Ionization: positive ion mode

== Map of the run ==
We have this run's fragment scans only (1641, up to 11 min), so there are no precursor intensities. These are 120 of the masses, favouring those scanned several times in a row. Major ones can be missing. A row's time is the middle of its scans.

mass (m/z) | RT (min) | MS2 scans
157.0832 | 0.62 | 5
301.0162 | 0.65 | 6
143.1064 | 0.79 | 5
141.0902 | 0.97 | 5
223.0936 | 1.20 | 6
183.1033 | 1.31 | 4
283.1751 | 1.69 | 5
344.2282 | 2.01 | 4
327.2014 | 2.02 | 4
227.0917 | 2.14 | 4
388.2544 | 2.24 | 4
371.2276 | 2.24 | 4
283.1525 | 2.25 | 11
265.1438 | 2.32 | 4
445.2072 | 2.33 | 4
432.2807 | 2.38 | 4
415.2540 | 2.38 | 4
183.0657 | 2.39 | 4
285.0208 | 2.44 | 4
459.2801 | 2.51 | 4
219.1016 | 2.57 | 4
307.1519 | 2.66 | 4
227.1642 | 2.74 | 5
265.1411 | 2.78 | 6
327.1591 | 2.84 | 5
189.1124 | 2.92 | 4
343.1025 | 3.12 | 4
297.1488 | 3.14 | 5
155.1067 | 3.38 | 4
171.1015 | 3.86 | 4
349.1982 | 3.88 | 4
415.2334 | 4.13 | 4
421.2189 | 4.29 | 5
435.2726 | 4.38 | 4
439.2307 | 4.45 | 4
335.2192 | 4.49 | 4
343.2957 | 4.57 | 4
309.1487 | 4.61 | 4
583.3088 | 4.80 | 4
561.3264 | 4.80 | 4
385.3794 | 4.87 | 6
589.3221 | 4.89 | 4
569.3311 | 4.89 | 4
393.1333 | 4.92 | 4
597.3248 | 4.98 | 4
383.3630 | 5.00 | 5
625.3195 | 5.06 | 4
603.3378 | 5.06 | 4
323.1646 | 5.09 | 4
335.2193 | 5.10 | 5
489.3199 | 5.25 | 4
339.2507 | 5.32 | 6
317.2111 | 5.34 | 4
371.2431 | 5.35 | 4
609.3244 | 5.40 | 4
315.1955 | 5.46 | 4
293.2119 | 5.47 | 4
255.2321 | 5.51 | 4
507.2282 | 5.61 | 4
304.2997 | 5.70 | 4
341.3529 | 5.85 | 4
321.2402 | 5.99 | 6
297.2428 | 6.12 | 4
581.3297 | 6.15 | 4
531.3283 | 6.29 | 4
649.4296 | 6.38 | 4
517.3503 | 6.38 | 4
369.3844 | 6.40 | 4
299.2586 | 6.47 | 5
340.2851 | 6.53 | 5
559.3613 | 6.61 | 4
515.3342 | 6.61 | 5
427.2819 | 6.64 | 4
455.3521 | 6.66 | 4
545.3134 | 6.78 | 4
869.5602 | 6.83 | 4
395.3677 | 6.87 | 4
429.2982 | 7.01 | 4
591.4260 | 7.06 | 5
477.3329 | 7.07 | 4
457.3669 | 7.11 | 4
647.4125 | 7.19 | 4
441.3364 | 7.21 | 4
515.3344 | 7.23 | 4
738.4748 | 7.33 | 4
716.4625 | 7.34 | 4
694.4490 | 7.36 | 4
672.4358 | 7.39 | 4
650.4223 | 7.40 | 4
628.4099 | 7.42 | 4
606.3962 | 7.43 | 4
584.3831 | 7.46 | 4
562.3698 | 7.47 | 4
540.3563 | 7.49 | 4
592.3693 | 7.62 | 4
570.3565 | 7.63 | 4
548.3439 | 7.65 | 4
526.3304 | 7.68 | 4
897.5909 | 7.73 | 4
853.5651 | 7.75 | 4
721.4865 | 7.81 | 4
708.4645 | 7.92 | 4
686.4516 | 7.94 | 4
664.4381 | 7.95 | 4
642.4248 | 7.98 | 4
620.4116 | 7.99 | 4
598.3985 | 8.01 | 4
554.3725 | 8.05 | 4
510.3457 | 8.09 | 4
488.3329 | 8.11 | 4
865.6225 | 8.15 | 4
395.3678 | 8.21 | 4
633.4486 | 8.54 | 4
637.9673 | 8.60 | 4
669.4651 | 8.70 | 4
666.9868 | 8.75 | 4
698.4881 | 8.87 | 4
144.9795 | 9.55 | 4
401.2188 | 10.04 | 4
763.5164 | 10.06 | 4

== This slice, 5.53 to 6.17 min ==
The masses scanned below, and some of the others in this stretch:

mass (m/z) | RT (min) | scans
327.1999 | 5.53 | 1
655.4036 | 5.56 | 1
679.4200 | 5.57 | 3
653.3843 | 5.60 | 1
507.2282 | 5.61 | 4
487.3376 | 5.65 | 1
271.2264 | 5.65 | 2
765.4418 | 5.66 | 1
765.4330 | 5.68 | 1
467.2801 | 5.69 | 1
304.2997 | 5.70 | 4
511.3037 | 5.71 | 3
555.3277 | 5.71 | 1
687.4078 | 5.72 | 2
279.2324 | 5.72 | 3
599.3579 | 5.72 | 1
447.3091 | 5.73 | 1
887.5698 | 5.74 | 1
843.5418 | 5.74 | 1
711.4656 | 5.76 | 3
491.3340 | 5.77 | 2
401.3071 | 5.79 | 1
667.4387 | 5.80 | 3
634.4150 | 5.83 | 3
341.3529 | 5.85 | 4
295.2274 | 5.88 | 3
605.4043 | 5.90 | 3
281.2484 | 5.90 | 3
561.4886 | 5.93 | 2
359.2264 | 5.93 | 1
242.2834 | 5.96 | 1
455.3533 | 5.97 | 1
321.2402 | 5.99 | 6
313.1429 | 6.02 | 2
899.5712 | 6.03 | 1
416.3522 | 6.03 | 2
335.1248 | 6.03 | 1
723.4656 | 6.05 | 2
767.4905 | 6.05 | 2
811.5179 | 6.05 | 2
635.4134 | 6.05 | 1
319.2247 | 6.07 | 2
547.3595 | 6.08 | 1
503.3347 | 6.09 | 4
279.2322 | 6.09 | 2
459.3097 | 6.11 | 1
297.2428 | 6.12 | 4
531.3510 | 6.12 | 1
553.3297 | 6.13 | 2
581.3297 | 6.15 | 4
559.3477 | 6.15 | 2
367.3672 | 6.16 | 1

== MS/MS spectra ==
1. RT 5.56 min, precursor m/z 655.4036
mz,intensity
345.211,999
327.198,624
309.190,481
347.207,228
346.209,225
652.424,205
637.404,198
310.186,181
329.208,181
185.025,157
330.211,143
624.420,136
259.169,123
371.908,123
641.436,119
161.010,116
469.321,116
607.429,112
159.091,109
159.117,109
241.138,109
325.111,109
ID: Fragments with one fitting formula: 159.117 C12H15+, 159.091 C10H11N2+.

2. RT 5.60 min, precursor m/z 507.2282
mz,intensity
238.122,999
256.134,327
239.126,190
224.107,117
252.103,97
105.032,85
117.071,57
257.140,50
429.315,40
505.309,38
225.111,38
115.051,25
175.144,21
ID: Asperphenamate, C32H30N2O4, [M+H]+, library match (level 2). SMILES O=C(NC(COC(=O)C(Cc1ccccc1)NC(=O)c1ccccc1)Cc1ccccc1)c1ccccc1. (Organic acids and derivatives / Carboxylic acids and derivatives).
Assigned peaks:
  105.032 = C7H5O+ benzoyl
  224.107 = C15H14NO+ from *C(Cc1ccccc1)NC(=O)c1ccccc1
  238.122 = C16H16NO+ from *CC(Cc1ccccc1)NC(=O)c1ccccc1
  256.134 = C16H18NO2+

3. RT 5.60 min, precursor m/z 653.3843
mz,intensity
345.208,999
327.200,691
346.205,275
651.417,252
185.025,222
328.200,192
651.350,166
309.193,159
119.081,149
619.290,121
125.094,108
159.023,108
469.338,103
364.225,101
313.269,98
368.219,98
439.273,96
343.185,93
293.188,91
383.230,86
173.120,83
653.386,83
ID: Fragments with one fitting formula: 119.081 C4H11N2O2+.

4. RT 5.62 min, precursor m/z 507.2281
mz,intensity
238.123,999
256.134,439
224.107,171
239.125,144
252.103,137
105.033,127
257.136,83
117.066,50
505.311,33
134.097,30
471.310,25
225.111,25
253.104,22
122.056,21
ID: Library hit: Asperphenamate; C32H30N2O4; [M+H]+; O=C(NC(COC(=O)C(Cc1ccccc1)NC(=O)c1ccccc1)Cc1ccccc1)c1ccccc1. Compound class: Organic acids and derivatives / Carboxylic acids and derivatives.
Assigned peaks:
  105.033 = C7H5O+ benzoyl
  117.066 = C4H9N2O2+
  224.107 = C15H14NO+ from *C(Cc1ccccc1)NC(=O)c1ccccc1
  238.123 = C16H16NO+ from *CC(Cc1ccccc1)NC(=O)c1ccccc1
  256.134 = C16H18NO2+

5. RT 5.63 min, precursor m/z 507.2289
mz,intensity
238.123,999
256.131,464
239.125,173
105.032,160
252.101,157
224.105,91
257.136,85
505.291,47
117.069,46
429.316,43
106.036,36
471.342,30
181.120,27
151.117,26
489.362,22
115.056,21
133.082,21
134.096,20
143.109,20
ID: C32H30N2O4, seen as [M+H]+. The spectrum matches Asperphenamate, O=C(NC(COC(=O)C(Cc1ccccc1)NC(=O)c1ccccc1)Cc1ccccc1)c1ccccc1 (MSI level 2). No standard was run, so an isomer is possible. Belongs to Organic acids and derivatives / Carboxylic acids and derivatives.
Assigned peaks:
  117.069 = C9H9+
  134.096 = C9H12N+
  238.123 = C16H16NO+ from *CC(Cc1ccccc1)NC(=O)c1ccccc1
  252.101 = C16H14NO2+

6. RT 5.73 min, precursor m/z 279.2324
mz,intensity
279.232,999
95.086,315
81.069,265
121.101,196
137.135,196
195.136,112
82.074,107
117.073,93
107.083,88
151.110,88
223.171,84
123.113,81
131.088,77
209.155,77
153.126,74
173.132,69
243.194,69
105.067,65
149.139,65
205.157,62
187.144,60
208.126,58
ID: Composition C18H31O2+; not identified further.

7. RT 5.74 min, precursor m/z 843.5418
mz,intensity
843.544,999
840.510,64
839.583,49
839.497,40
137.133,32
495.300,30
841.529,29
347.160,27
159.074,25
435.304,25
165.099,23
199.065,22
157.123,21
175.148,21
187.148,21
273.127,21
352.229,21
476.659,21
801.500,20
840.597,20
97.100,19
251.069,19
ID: Fragments with one fitting formula: 137.133 C10H17+.

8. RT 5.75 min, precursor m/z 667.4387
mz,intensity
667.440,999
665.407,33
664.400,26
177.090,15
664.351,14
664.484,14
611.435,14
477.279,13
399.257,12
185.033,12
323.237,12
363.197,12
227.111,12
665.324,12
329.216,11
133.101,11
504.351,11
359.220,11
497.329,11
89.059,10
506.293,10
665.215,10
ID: Fragments with one fitting formula: 133.101 C10H13+, 89.059 C4H9O2+. Often a marker: 89.059 (polyethylene glycol unit); isomers are possible.

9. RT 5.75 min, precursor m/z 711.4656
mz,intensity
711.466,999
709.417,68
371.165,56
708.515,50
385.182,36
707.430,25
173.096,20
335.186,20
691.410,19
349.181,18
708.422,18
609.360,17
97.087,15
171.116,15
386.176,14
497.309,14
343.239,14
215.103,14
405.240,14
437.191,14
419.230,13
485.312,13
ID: Fragments with one fitting formula: 171.116 C13H15+.

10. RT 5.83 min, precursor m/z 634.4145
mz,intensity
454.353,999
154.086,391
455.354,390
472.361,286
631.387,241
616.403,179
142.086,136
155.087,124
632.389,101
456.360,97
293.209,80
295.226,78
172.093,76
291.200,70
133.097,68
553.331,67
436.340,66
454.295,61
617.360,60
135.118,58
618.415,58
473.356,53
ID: Precursor loses H2O to 616.403, C6H10O5 to 472.361. Fragments with one fitting formula: 154.086 C8H12NO2+, 142.086 C7H12NO2+, 133.097 C5H13N2O2+.

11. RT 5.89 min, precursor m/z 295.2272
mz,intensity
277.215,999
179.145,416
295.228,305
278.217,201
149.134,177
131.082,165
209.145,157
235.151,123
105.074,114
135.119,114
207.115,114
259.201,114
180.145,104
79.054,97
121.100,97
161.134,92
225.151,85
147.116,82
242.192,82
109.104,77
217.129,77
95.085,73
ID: Composition C18H31O3+; not identified further.

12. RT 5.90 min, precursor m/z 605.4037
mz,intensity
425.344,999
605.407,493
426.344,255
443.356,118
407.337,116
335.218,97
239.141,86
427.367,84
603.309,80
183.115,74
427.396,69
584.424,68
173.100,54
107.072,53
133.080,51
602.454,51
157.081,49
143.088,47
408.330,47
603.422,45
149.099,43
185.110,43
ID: Best ion formula, uncertain: C35H57O8+. A better scan would help confirm this.

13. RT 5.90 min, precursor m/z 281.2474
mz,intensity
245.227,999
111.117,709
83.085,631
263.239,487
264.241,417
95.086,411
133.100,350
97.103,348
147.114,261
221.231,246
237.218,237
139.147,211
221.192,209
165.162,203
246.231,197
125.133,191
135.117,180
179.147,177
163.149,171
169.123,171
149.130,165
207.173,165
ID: Composition C18H33O2+; not identified further. A better scan would help confirm this.

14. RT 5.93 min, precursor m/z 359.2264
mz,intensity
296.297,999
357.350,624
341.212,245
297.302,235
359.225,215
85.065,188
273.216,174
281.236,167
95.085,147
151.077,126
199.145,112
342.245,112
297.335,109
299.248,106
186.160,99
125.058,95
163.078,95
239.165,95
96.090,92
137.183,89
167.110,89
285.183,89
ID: Fragments with one fitting formula: 95.085 C7H11+.

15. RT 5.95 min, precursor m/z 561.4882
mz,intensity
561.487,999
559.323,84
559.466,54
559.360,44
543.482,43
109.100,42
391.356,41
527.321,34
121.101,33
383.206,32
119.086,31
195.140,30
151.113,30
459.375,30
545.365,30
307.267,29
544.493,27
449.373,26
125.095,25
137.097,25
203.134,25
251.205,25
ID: Best ion formula, uncertain: C36H65O4+.

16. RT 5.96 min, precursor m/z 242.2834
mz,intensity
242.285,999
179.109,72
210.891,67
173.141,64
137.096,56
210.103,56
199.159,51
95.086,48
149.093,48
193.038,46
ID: Best ion formula, uncertain: C16H36N+. A better scan would help confirm this.

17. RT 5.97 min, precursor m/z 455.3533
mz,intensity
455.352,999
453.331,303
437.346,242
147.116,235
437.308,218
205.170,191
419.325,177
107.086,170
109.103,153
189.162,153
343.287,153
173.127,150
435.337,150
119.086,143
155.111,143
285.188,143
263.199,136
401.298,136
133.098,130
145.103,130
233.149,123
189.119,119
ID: Best ion formula, uncertain: C30H47O3+. Much of the strong signal is not assigned to this ion.

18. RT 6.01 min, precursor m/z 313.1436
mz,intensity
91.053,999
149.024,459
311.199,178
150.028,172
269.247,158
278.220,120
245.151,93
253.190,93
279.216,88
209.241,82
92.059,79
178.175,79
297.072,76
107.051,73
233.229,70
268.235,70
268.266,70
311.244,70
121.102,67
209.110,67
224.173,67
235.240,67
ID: [M+H]+ of C19H20O4; a weak lead is Benzyl butyl phthalate, CCCCOC(=O)c1ccccc1C(=O)OCc1ccccc1 or something close to it. Class: Benzene and substituted derivatives.
Assigned peaks:
  91.053 = C7H7+
  121.102 = C9H13+ (loss of C10H8O4)
  149.024 = C8H5O3+ (loss of C11H16O)

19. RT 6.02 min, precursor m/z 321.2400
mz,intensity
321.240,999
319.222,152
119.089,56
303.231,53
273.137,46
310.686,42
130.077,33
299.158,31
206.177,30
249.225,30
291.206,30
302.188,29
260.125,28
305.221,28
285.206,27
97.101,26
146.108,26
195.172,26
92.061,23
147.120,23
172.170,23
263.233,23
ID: Fragments with one fitting formula: 97.101 C7H13+.

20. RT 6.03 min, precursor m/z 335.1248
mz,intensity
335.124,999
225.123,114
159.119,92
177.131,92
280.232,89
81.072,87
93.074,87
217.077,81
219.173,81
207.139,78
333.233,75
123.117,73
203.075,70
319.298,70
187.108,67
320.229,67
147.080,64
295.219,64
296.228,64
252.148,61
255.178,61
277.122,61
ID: Appears at about the same time as scan 18, and together they fit one molecule, C19H20O4, as [M+H]+ there and [M+Na]+ here. So this ion is probably C19H20NaO4+.

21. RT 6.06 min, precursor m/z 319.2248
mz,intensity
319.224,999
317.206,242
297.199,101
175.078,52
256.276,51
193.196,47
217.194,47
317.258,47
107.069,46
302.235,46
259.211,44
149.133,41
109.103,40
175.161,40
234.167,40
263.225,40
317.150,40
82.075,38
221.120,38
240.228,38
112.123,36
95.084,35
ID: Composition C18H32NaO3+; not identified further. This ion alone may not settle the call.

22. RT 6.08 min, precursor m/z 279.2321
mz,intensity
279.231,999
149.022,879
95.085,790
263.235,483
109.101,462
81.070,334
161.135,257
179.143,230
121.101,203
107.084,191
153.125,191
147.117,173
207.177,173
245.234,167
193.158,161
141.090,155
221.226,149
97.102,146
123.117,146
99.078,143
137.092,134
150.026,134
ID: Composition C18H31O2+; not identified further.

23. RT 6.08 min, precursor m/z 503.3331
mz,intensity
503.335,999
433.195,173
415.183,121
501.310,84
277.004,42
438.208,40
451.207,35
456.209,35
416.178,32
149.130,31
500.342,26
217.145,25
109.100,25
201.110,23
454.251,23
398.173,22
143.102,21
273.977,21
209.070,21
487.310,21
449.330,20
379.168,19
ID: Best ion formula, uncertain: C28H48NaO6+. A better scan would help confirm this.

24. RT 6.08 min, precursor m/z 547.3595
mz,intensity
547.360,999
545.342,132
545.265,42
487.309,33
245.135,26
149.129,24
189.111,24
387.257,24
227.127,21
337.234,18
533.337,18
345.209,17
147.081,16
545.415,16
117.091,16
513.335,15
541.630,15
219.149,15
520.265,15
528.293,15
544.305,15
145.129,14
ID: Fragments with one fitting formula: 117.091 C6H13O2+.

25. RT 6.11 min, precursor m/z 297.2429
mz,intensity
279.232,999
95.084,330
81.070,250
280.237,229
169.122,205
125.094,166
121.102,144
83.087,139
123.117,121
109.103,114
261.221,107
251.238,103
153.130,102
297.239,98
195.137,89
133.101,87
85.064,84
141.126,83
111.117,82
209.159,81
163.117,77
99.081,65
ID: Composition C18H33O3+; not identified further.
Assigned peaks:
  81.070 = C6H9+
  85.064 = C5H9O+
  99.081 = C6H11O+ (loss of C12H22O2)
  111.117 = C8H15+ (loss of C10H18O3)
  121.102 = C9H13+ (loss of C9H20O3)
  123.117 = C9H15+ (loss of C9H18O3)
  133.101 = C10H13+
  169.122 = C10H17O2+ (loss of C8H16O)
  195.137 = C12H19O2+ (loss of C6H14O)
  251.238 = C17H31O+ (loss of CH2O2)
  261.221 = C18H29O+ (loss of 2 H2O)
  279.232 = C18H31O2+ (loss of H2O)
  297.239 = C18H33O3+ precursor

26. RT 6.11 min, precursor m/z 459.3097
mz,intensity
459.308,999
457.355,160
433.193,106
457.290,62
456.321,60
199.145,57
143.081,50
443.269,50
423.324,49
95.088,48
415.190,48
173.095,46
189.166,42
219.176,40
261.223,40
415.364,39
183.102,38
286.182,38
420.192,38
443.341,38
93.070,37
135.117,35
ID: Fragments with one fitting formula: 143.081 C6H11N2O2+, 135.117 C10H15+, 93.070 C7H9+.

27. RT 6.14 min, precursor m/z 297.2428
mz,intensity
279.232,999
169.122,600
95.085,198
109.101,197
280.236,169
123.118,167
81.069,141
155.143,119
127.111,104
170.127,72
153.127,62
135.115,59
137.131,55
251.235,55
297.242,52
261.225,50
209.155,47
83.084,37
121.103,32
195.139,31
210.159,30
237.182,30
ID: Composition C18H33O3+; not identified further.
Assigned peaks:
  81.069 = C6H9+
  95.085 = C7H11+
  109.101 = C8H13+ (loss of C10H20O3)
  127.111 = C8H15O+ (loss of C10H18O2)
  153.127 = C10H17O+ (loss of C8H16O2)
  155.143 = C10H19O+ (loss of C8H14O2)
  169.122 = C10H17O2+ (loss of C8H16O)
  279.232 = C18H31O2+ (loss of H2O)
  297.242 = C18H33O3+ precursor

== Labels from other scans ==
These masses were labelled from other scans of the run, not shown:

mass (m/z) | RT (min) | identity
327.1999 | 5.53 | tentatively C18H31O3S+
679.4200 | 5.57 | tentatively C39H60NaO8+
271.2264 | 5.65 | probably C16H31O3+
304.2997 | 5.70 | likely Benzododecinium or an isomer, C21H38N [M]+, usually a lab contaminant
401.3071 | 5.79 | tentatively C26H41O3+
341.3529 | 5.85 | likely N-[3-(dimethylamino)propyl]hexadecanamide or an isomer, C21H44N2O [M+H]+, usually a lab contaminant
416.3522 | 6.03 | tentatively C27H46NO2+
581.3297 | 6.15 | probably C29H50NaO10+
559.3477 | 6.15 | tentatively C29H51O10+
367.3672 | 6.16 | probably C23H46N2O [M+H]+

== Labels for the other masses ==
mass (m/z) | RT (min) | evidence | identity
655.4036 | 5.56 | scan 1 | not assigned
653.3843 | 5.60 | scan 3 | not assigned
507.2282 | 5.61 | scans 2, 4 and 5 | putatively Asperphenamate, C32H30N2O4 [M+H]+
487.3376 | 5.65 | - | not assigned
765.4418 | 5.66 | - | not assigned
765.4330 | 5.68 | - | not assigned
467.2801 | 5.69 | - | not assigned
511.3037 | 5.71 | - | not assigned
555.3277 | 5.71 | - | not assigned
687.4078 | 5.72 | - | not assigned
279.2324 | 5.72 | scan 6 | probably C18H31O2+
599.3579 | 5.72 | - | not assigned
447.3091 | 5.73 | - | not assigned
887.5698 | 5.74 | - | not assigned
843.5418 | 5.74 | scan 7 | not assigned
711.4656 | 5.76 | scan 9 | not assigned
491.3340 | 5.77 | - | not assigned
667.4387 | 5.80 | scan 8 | not assigned
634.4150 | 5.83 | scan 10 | not assigned
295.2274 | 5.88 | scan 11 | probably C18H31O3+
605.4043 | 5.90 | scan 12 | tentatively C35H57O8+
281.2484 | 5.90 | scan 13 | probably C18H33O2+
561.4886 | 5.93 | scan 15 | tentatively C36H65O4+
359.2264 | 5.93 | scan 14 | not assigned
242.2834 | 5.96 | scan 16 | tentatively C16H36N+
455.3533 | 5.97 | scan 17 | tentatively C30H47O3+ (the spectrum may be mixed)
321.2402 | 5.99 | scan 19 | not assigned
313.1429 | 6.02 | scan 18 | tentatively Benzyl butyl phthalate or an isomer, C19H20O4 [M+H]+, usually a lab contaminant
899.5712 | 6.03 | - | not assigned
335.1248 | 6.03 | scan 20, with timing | probably [M+Na]+ of the molecule that gives 313.1429 (tentatively Benzyl butyl phthalate or an isomer), usually a lab contaminant
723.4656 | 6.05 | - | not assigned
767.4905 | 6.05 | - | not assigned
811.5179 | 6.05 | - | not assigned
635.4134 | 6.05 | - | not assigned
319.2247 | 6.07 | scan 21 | probably C18H32NaO3+
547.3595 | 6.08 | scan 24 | not assigned
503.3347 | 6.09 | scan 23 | tentatively C28H48NaO6+
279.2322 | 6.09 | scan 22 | probably C18H31O2+
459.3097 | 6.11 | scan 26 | not assigned
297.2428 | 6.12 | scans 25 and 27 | C18H33O3+
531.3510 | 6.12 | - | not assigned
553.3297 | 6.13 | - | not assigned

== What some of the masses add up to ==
- At 6.02 min, 2 masses probably come from one molecule, tentatively Benzyl butyl phthalate or an isomer (C19H20O4), usually a lab contaminant: 313.1429 [M+H]+ and 335.1248 [M+Na]+.